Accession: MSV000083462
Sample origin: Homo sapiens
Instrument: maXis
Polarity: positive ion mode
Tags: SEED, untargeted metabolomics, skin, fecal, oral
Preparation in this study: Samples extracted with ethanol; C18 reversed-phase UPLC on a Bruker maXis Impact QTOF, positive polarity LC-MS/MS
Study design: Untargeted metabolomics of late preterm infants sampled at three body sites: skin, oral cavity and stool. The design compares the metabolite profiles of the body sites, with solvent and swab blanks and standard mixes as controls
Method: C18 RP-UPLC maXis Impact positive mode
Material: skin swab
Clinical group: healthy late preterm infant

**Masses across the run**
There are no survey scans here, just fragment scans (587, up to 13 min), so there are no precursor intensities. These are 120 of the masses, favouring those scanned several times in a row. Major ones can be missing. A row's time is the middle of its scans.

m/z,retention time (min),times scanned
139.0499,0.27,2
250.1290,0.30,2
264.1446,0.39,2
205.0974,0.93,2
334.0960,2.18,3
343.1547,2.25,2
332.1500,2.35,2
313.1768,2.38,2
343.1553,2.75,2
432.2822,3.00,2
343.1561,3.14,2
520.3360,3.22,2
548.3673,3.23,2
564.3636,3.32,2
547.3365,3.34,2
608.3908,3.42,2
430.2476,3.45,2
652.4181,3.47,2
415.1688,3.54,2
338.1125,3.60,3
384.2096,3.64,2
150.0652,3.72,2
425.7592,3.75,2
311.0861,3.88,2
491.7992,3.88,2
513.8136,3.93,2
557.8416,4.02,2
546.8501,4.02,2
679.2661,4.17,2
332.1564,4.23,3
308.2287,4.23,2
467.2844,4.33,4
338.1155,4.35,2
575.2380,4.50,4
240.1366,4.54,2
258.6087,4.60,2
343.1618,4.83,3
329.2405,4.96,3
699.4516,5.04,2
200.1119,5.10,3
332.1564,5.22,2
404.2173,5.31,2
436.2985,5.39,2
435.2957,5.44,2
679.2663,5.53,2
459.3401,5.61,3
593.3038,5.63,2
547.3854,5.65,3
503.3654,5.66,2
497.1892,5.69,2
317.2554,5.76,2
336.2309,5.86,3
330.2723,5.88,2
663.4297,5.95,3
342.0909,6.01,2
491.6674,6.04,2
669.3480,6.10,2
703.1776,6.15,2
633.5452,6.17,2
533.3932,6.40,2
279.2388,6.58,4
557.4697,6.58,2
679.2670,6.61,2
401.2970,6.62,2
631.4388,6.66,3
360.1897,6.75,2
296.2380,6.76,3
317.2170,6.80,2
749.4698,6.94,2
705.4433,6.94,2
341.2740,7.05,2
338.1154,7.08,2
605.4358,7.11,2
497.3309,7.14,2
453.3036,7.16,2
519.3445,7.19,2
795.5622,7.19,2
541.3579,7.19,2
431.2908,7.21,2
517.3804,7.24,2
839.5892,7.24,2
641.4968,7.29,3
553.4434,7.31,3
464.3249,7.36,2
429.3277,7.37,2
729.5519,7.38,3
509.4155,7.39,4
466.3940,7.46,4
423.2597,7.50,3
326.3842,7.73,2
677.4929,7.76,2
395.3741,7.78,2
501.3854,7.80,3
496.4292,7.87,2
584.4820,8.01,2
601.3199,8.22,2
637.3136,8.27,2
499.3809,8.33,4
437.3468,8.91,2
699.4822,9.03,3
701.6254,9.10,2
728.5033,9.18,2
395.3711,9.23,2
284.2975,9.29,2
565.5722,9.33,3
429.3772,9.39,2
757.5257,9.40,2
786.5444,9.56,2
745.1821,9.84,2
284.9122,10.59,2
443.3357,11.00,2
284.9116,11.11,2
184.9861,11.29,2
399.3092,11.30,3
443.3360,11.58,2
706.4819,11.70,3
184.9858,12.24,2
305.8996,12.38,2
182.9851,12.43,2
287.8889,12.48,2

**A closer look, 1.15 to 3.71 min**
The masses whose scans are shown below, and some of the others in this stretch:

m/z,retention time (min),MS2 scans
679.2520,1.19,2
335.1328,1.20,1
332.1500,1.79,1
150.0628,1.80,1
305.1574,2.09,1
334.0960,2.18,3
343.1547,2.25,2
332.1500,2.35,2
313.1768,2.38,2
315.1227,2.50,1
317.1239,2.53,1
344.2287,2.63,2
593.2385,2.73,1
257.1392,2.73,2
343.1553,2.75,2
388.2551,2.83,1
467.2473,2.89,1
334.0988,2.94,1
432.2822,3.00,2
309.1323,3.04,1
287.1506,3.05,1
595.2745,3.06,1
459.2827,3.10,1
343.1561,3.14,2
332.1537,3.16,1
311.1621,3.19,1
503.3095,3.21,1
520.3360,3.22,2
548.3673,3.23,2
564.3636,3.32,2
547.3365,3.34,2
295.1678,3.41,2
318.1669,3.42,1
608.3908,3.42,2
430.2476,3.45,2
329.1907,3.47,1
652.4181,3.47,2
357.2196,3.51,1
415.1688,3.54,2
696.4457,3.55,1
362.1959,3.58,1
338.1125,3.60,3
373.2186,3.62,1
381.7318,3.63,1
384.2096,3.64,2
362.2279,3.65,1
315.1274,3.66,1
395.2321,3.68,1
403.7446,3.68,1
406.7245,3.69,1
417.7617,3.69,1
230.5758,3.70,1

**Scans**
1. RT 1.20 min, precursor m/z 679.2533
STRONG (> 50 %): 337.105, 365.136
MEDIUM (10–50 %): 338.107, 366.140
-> Ranked ion formulas (unconfirmed): C40H39O10+ 0.15. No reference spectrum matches.

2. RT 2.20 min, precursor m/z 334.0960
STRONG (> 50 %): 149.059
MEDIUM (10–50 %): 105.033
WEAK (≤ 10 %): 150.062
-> Ranked ion formulas (unconfirmed): C15H17N3O4P+ 0.09. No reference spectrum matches.

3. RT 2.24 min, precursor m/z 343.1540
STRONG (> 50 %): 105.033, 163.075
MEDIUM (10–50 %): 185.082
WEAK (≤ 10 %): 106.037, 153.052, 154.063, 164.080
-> [M+H]+ of C20H22O5; best candidate, uncertain: Di(propylene glycol) dibenzoate, CC(COCC(C)OC(=O)c1ccccc1)OC(=O)c1ccccc1. (p = 0.60). Likely class: Benzene and substituted derivatives.
Assigned peaks: 185.082 = C9H13O4+ | 163.075 = C10H11O2+ | 105.033 = C7H5O+
Structure candidates for C20H22O5 [M+H]+, most likely first: 0.60 Di(propylene glycol) dibenzoate, CC(COCC(C)OC(=O)c1ccccc1)OC(=O)c1ccccc1 | 0.11 2-(2-benzoyloxypropoxy)propyl benzoate, CC(COC(=O)c1ccccc1)OCC(C)OC(=O)c1ccccc1 | 0.10 3-(3-benzoyloxypropoxy)propyl benzoate, O=C(OCCCOCCCOC(=O)c1ccccc1)c1ccccc1 | 0.09 2-(1-benzoyloxypropan-2-yloxy)propyl benzoate, CC(COC(=O)c1ccccc1)OC(C)COC(=O)c1ccccc1 | 0.10 not listed

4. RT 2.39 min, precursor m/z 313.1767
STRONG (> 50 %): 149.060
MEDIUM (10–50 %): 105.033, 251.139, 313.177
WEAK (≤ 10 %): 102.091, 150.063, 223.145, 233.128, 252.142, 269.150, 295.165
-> Ranked ion formulas (unconfirmed): C15H25N2O5+ 0.62. If right, neutral C15H24N2O5, [M+H]+. Assuming C15H25N2O5+: fragment formulas: 295.165 C15H23N2O4+, 269.150 C13H21N2O4+, 251.139 C13H19N2O3+, 233.128 C13H17N2O2+, 223.145 C12H19N2O2+, 149.060 C9H9O2+, 105.033 C7H5O+, 102.091 C5H12NO+. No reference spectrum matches.

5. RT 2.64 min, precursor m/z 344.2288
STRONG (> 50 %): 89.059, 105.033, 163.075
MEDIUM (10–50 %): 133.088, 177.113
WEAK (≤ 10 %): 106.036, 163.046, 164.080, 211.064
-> Likely heptaethylene glycol, OCCOCCOCCOCCOCCOCCOCCO (C14H30O8, [M+NH4]+). (p = 0.88). Likely class: Organooxygen compounds.
Assigned peaks: 177.113 = C8H17O4+ from *CCOCCOCCOCCO | 163.075 = C10H11O2+ | 133.088 = C6H13O3+ from *CCOCCOCCO | 105.033 = C7H5O+ | 89.059 = C4H9O2+ from *CCOCCO
Structure candidates for C14H30O8 [M+NH4]+, most likely first: 0.88 heptaethylene glycol, OCCOCCOCCOCCOCCOCCOCCO | 0.12 not listed

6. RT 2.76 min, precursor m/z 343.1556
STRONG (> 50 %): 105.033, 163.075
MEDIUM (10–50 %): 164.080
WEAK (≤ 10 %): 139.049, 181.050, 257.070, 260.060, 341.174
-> [M+H]+ of C20H22O5; best candidate, uncertain: Di(propylene glycol) dibenzoate, CC(COCC(C)OC(=O)c1ccccc1)OC(=O)c1ccccc1. (p = 0.60). Likely class: Benzene and substituted derivatives.
Assigned peaks: 181.050 = C9H9O4+ | 163.075 = C10H11O2+ | 105.033 = C7H5O+
Structure candidates for C20H22O5 [M+H]+, most likely first: 0.60 Di(propylene glycol) dibenzoate, CC(COCC(C)OC(=O)c1ccccc1)OC(=O)c1ccccc1 | 0.11 2-(2-benzoyloxypropoxy)propyl benzoate, CC(COC(=O)c1ccccc1)OCC(C)OC(=O)c1ccccc1 | 0.10 3-(3-benzoyloxypropoxy)propyl benzoate, O=C(OCCCOCCCOC(=O)c1ccccc1)c1ccccc1 | 0.09 2-(1-benzoyloxypropan-2-yloxy)propyl benzoate, CC(COC(=O)c1ccccc1)OC(C)COC(=O)c1ccccc1 | 0.10 not listed

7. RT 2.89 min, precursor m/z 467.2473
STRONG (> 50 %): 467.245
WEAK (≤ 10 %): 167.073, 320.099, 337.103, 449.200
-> Tentative composition C20H36N4NaO7+. Another ion of the same compound would help confirm this. (p = 0.54).
Assigned peaks: 467.245 = C20H36N4NaO7+ precursor | 337.103 = C13H18N2NaO7+

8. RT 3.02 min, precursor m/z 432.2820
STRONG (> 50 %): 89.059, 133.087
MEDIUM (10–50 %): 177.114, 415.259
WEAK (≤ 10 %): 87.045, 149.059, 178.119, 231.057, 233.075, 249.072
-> Likely Nonaethylene glycol, OCCOCCOCCOCCOCCOCCOCCOCCOCCO (C18H38O10, [M+NH4]+). (p = 0.86). Likely class: Organooxygen compounds.
Assigned peaks: 177.114 = C8H17O4+ from *CCOCCOCCOCCO | 149.059 = C9H9O2+ | 133.087 = C6H13O3+ from *CCOCCOCCO | 89.059 = C4H9O2+ from *CCOCCO | 87.045 = C4H7O2+
Structure candidates for C18H38O10 [M+NH4]+, most likely first: 0.86 Nonaethylene glycol, OCCOCCOCCOCCOCCOCCOCCOCCOCCO | 0.14 not listed

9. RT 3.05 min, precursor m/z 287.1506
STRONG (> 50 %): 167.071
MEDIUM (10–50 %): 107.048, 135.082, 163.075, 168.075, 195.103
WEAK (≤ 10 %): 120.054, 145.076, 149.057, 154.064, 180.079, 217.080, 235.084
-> [M+H]+ of C14H22O6; best candidate, uncertain: COc1cc(CCCO)cc(OC)c1OC(CO)CO. (p = 0.64). Likely class: Benzene and substituted derivatives.
Assigned peaks: 195.103 = C11H15O3+ loss of C3H8O3 | 167.071 = C9H11O3+ | 135.082 = C9H11O+ | 107.048 = C7H7O+
Structure candidates for C14H22O6 [M+H]+, most likely first: 0.64 COc1cc(CCCO)cc(OC)c1OC(CO)CO | 0.36 not listed

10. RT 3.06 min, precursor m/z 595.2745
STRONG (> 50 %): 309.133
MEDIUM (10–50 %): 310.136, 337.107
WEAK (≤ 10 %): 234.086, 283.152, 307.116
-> Appears at about the same time as scan 9, and the two masses fit one molecule, C14H22O6, as [M+H]+ there and [2M+Na]+ here. So this ion is probably C28H44NaO12+.
Assigned peaks: 337.107 = C11H22NaO10+

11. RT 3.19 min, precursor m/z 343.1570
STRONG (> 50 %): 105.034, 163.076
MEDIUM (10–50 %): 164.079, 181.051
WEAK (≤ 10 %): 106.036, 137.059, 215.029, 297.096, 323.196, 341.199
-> [M+H]+ of C20H22O5; best candidate, uncertain: Di(propylene glycol) dibenzoate, CC(COCC(C)OC(=O)c1ccccc1)OC(=O)c1ccccc1. (p = 0.59). Likely class: Benzene and substituted derivatives.
Assigned peaks: 181.051 = C9H9O4+ | 163.076 = C10H11O2+ | 137.059 = C8H9O2+ | 105.034 = C7H5O+
Structure candidates for C20H22O5 [M+H]+, most likely first: 0.59 Di(propylene glycol) dibenzoate, CC(COCC(C)OC(=O)c1ccccc1)OC(=O)c1ccccc1 | 0.11 2-(2-benzoyloxypropoxy)propyl benzoate, CC(COC(=O)c1ccccc1)OCC(C)OC(=O)c1ccccc1 | 0.10 3-(3-benzoyloxypropoxy)propyl benzoate, O=C(OCCCOCCCOC(=O)c1ccccc1)c1ccccc1 | 0.09 2-(1-benzoyloxypropan-2-yloxy)propyl benzoate, CC(COC(=O)c1ccccc1)OC(C)COC(=O)c1ccccc1 | 0.11 not listed

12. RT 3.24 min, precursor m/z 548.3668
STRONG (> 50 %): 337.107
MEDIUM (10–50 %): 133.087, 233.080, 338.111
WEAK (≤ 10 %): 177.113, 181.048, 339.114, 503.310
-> Composition C24H54NO12+; not identified further. A better scan would help confirm this. Much of the strong signal is not assigned to this ion.

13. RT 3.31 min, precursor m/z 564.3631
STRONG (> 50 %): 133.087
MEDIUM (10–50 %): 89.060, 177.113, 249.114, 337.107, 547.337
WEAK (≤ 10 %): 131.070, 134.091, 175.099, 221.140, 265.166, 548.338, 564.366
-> [M+NH4]+ of C24H50O13. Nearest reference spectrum dodecaethylene glycol, C(O)COCCOCCOCCOCCOCCOCCOCCOCCOCCOCCOCCO; the fit is partial, so an isomer is as likely. Belongs to Organooxygen compounds.
Assigned peaks: 564.366 = C24H54NO13+ precursor | 547.337 = C24H51O13+ loss of NH3 | 265.166 = C12H25O6+ | 221.140 = C10H21O5+ | 177.113 = C8H17O4+ | 133.087 = C6H13O3+ | 131.070 = C6H11O3+ | 89.060 = C4H9O2+

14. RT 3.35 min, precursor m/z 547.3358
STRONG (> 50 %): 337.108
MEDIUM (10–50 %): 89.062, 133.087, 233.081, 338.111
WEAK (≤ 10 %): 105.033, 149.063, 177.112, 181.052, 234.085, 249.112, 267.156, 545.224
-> Appears at about the same time as scan 13, and together they fit one molecule, C24H50O13, as [M+NH4]+ there and [M+H]+ here. That would make the ion C24H51O13+.

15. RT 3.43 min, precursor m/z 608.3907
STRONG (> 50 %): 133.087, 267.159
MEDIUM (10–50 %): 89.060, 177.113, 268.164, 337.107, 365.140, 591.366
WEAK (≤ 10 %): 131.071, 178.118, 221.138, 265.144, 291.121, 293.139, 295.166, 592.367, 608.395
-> Likely HO-PEG13-OH, OCCOCCOCCOCCOCCOCCOCCOCCOCCOCCOCCOCCOCCO (C26H54O14, [M+NH4]+). A better scan would help confirm this. (p = 0.84).
Assigned peaks: 591.366 = C26H55O14+ loss of NH3 | 295.166 = C20H23O2+ | 293.139 = C16H21O5+ | 291.121 = C16H19O5+ | 267.159 = C15H23O4+ | 265.144 = C15H21O4+ | 221.138 = C10H21O5+ from *CCOCCOCCOCCOCCO | 177.113 = C8H17O4+ from *CCOCCOCCOCCO | 133.087 = C6H13O3+ from *CCOCCOCCO | 131.071 = C6H11O3+ | 89.060 = C4H9O2+ from *CCOCCO
Structure candidates for C26H54O14 [M+NH4]+, most likely first: 0.84 HO-PEG13-OH, OCCOCCOCCOCCOCCOCCOCCOCCOCCOCCOCCOCCOCCO | 0.16 not listed

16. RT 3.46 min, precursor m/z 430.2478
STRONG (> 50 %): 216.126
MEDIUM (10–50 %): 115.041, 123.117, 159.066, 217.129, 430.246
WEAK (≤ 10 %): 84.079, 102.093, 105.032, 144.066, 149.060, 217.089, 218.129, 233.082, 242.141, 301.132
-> Composition C21H36NO8+; not identified further. Much of the strong signal is not assigned to this ion.

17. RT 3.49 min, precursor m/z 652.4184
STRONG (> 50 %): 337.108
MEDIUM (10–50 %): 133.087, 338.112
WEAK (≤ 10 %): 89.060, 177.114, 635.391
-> Tentative composition C28H62NO15+.

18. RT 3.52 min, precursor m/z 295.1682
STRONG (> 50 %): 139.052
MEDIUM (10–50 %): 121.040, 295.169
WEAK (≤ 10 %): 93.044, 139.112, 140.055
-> C15H23N2O4+; most likely C15H22N2O4 as [M+H]+. No structure assigned. A better scan would help confirm this. (p = 0.79).
Assigned peaks: 139.112 = C9H15O+ | 139.052 = C6H7N2O2+ | 121.040 = C6H5N2O+ | 93.044 = C5H5N2+

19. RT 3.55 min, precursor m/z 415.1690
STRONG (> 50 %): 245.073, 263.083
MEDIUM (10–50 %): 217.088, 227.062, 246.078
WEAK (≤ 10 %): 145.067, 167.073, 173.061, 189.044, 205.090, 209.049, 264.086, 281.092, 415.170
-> Ranked ion formulas (unconfirmed): C22H27N2O4S+ 0.49. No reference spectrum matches.

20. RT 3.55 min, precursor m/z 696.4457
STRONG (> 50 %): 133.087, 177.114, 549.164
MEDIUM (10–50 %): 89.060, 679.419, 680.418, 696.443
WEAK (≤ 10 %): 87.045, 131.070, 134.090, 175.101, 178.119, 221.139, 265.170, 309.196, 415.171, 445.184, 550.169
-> Tentative composition C30H66NO16+. A better scan would help confirm this. (p = 0.69).
Assigned peaks: 696.443 = C30H66NO16+ precursor | 221.139 = C10H21O5+ | 133.087 = C6H13O3+ | 131.070 = C6H11O3+ | 89.060 = C4H9O2+ | 87.045 = C4H7O2+

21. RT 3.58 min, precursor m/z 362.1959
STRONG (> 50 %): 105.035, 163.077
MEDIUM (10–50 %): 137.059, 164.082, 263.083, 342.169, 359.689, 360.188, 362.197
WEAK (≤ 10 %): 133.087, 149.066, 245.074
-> Ranked ion formulas (unconfirmed): C17H32NO5S+ 0.12. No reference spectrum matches.

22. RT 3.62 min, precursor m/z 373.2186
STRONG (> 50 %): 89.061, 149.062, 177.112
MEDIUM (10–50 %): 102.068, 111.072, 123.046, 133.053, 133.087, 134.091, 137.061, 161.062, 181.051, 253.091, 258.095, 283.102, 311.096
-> C19H33O7+; most likely C19H32O7 as [M+H]+. No structure assigned. A better scan would help confirm this. (p = 0.76).
Assigned peaks: 181.051 = C9H9O4+ | 177.112 = C8H17O4+ | 137.061 = C8H9O2+ | 133.087 = C6H13O3+ | 89.061 = C4H9O2+

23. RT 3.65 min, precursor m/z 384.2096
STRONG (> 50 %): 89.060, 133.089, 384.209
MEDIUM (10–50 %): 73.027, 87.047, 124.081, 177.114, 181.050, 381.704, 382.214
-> Small ions: 89.060 C4H9O2+, 73.027 C3H5O2+. Commonly read as 89.060 (polyethylene glycol unit), though other structures fit. No confident formula. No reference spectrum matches.

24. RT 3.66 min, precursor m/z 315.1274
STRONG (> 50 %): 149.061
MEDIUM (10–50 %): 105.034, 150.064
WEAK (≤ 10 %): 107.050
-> Likely Diethylene glycol dibenzoate, O=C(OCCOCCOC(=O)c1ccccc1)c1ccccc1 or a close isomer (C18H18O5, [M+H]+). (p = 0.89).
Assigned peaks: 149.061 = C9H9O2+ | 107.050 = C7H7O+ | 105.034 = C7H5O+
Structure candidates for C18H18O5 [M+H]+, most likely first: 0.48 Diethylene glycol dibenzoate, O=C(OCCOCCOC(=O)c1ccccc1)c1ccccc1 | 0.52 not listed

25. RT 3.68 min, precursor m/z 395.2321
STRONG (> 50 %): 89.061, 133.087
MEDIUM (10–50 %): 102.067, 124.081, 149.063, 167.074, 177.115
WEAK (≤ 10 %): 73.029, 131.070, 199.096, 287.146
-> Probably not a sample metabolite as such: magnesium adduct ion, MgC18H33N3O5+. (p = 0.52)

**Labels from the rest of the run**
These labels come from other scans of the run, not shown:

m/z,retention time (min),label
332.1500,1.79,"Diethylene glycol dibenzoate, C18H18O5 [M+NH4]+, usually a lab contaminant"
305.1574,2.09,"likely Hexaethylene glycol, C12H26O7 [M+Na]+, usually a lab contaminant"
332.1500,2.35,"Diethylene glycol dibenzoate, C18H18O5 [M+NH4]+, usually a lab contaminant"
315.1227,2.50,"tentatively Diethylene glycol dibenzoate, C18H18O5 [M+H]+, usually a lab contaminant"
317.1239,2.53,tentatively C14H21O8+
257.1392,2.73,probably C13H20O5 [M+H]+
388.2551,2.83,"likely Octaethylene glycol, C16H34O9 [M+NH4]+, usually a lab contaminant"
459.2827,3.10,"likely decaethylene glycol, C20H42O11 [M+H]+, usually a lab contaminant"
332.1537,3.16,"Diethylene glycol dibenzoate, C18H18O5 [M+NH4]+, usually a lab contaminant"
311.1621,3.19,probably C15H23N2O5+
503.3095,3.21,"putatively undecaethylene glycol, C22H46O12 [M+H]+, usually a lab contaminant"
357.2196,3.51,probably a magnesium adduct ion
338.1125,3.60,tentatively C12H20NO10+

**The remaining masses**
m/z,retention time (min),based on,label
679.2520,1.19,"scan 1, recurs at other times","unknown (perhaps background, or a peak's tail)"
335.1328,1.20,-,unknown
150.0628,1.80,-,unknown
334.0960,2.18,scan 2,unknown
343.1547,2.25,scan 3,"tentatively Di(propylene glycol) dibenzoate, C20H22O5 [M+H]+, usually a lab contaminant"
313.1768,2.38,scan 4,unknown
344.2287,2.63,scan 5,"likely heptaethylene glycol, C14H30O8 [M+NH4]+, usually a lab contaminant"
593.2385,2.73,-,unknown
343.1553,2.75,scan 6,"tentatively Di(propylene glycol) dibenzoate, C20H22O5 [M+H]+, usually a lab contaminant"
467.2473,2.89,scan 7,tentatively C20H36N4NaO7+
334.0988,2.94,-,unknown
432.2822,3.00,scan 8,"likely Nonaethylene glycol, C18H38O10 [M+NH4]+, usually a lab contaminant"
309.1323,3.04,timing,probably [M+Na]+ of the molecule that gives 287.1506 (tentatively COc1cc(CCCO)cc(OC)c1OC(CO)CO)
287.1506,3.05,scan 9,"tentatively COc1cc(CCCO)cc(OC)c1OC(CO)CO, C14H22O6 [M+H]+"
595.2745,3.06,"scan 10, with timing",probably [2M+Na]+ of the molecule that gives 287.1506 (tentatively COc1cc(CCCO)cc(OC)c1OC(CO)CO)
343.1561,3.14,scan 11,"tentatively Di(propylene glycol) dibenzoate, C20H22O5 [M+H]+, usually a lab contaminant"
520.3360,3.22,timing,"probably [M+NH4]+ of the molecule that gives 503.3095 (putatively undecaethylene glycol), usually a lab contaminant"
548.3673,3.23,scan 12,probably C24H54NO12+ (the spectrum may be mixed)
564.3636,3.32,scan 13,"tentatively dodecaethylene glycol or an isomer, C24H50O13 [M+NH4]+, usually a lab contaminant"
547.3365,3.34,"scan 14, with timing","probably [M+H]+ of the molecule that gives 564.3636 (tentatively dodecaethylene glycol or an isomer), usually a lab contaminant"
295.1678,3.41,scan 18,probably C15H22N2O4 [M+H]+
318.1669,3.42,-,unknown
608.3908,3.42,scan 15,"likely HO-PEG13-OH, C26H54O14 [M+NH4]+, usually a lab contaminant"
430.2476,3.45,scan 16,probably C21H36NO8+ (the spectrum may be mixed)
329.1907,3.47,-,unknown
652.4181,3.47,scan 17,"tentatively C28H62NO15+, in a PEG-type series, so probably a contaminant"
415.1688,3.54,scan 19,unknown
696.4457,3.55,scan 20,"tentatively C30H66NO16+, in a PEG-type series, so probably a contaminant"
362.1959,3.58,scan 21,unknown
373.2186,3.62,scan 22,probably C19H32O7 [M+H]+
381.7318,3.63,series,"probably an ethoxylated polymer, one of a series 44.026 Da apart in neutral mass"
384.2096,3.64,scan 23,unknown
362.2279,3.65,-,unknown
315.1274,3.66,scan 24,"likely Diethylene glycol dibenzoate or an isomer, C18H18O5 [M+H]+, usually a lab contaminant"
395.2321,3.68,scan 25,probably a magnesium adduct ion
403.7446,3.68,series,"probably an ethoxylated polymer, one of a series 44.026 Da apart in neutral mass"
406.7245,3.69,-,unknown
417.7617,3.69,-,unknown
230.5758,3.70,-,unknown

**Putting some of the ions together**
- At 3.05 min, 3 masses probably come from one molecule, tentatively COc1cc(CCCO)cc(OC)c1OC(CO)CO (C14H22O6): 287.1506 [M+H]+, 309.1323 [M+Na]+ and 595.2745 [2M+Na]+.
- At 3.21 min, 2 masses probably come from one molecule, putatively undecaethylene glycol (C22H46O12), usually a lab contaminant: 503.3095 [M+H]+ and 520.3360 [M+NH4]+.
- At 3.32 min, 2 masses probably come from one molecule, tentatively dodecaethylene glycol or an isomer (C24H50O13), usually a lab contaminant: 564.3636 [M+NH4]+ and 547.3365 [M+H]+.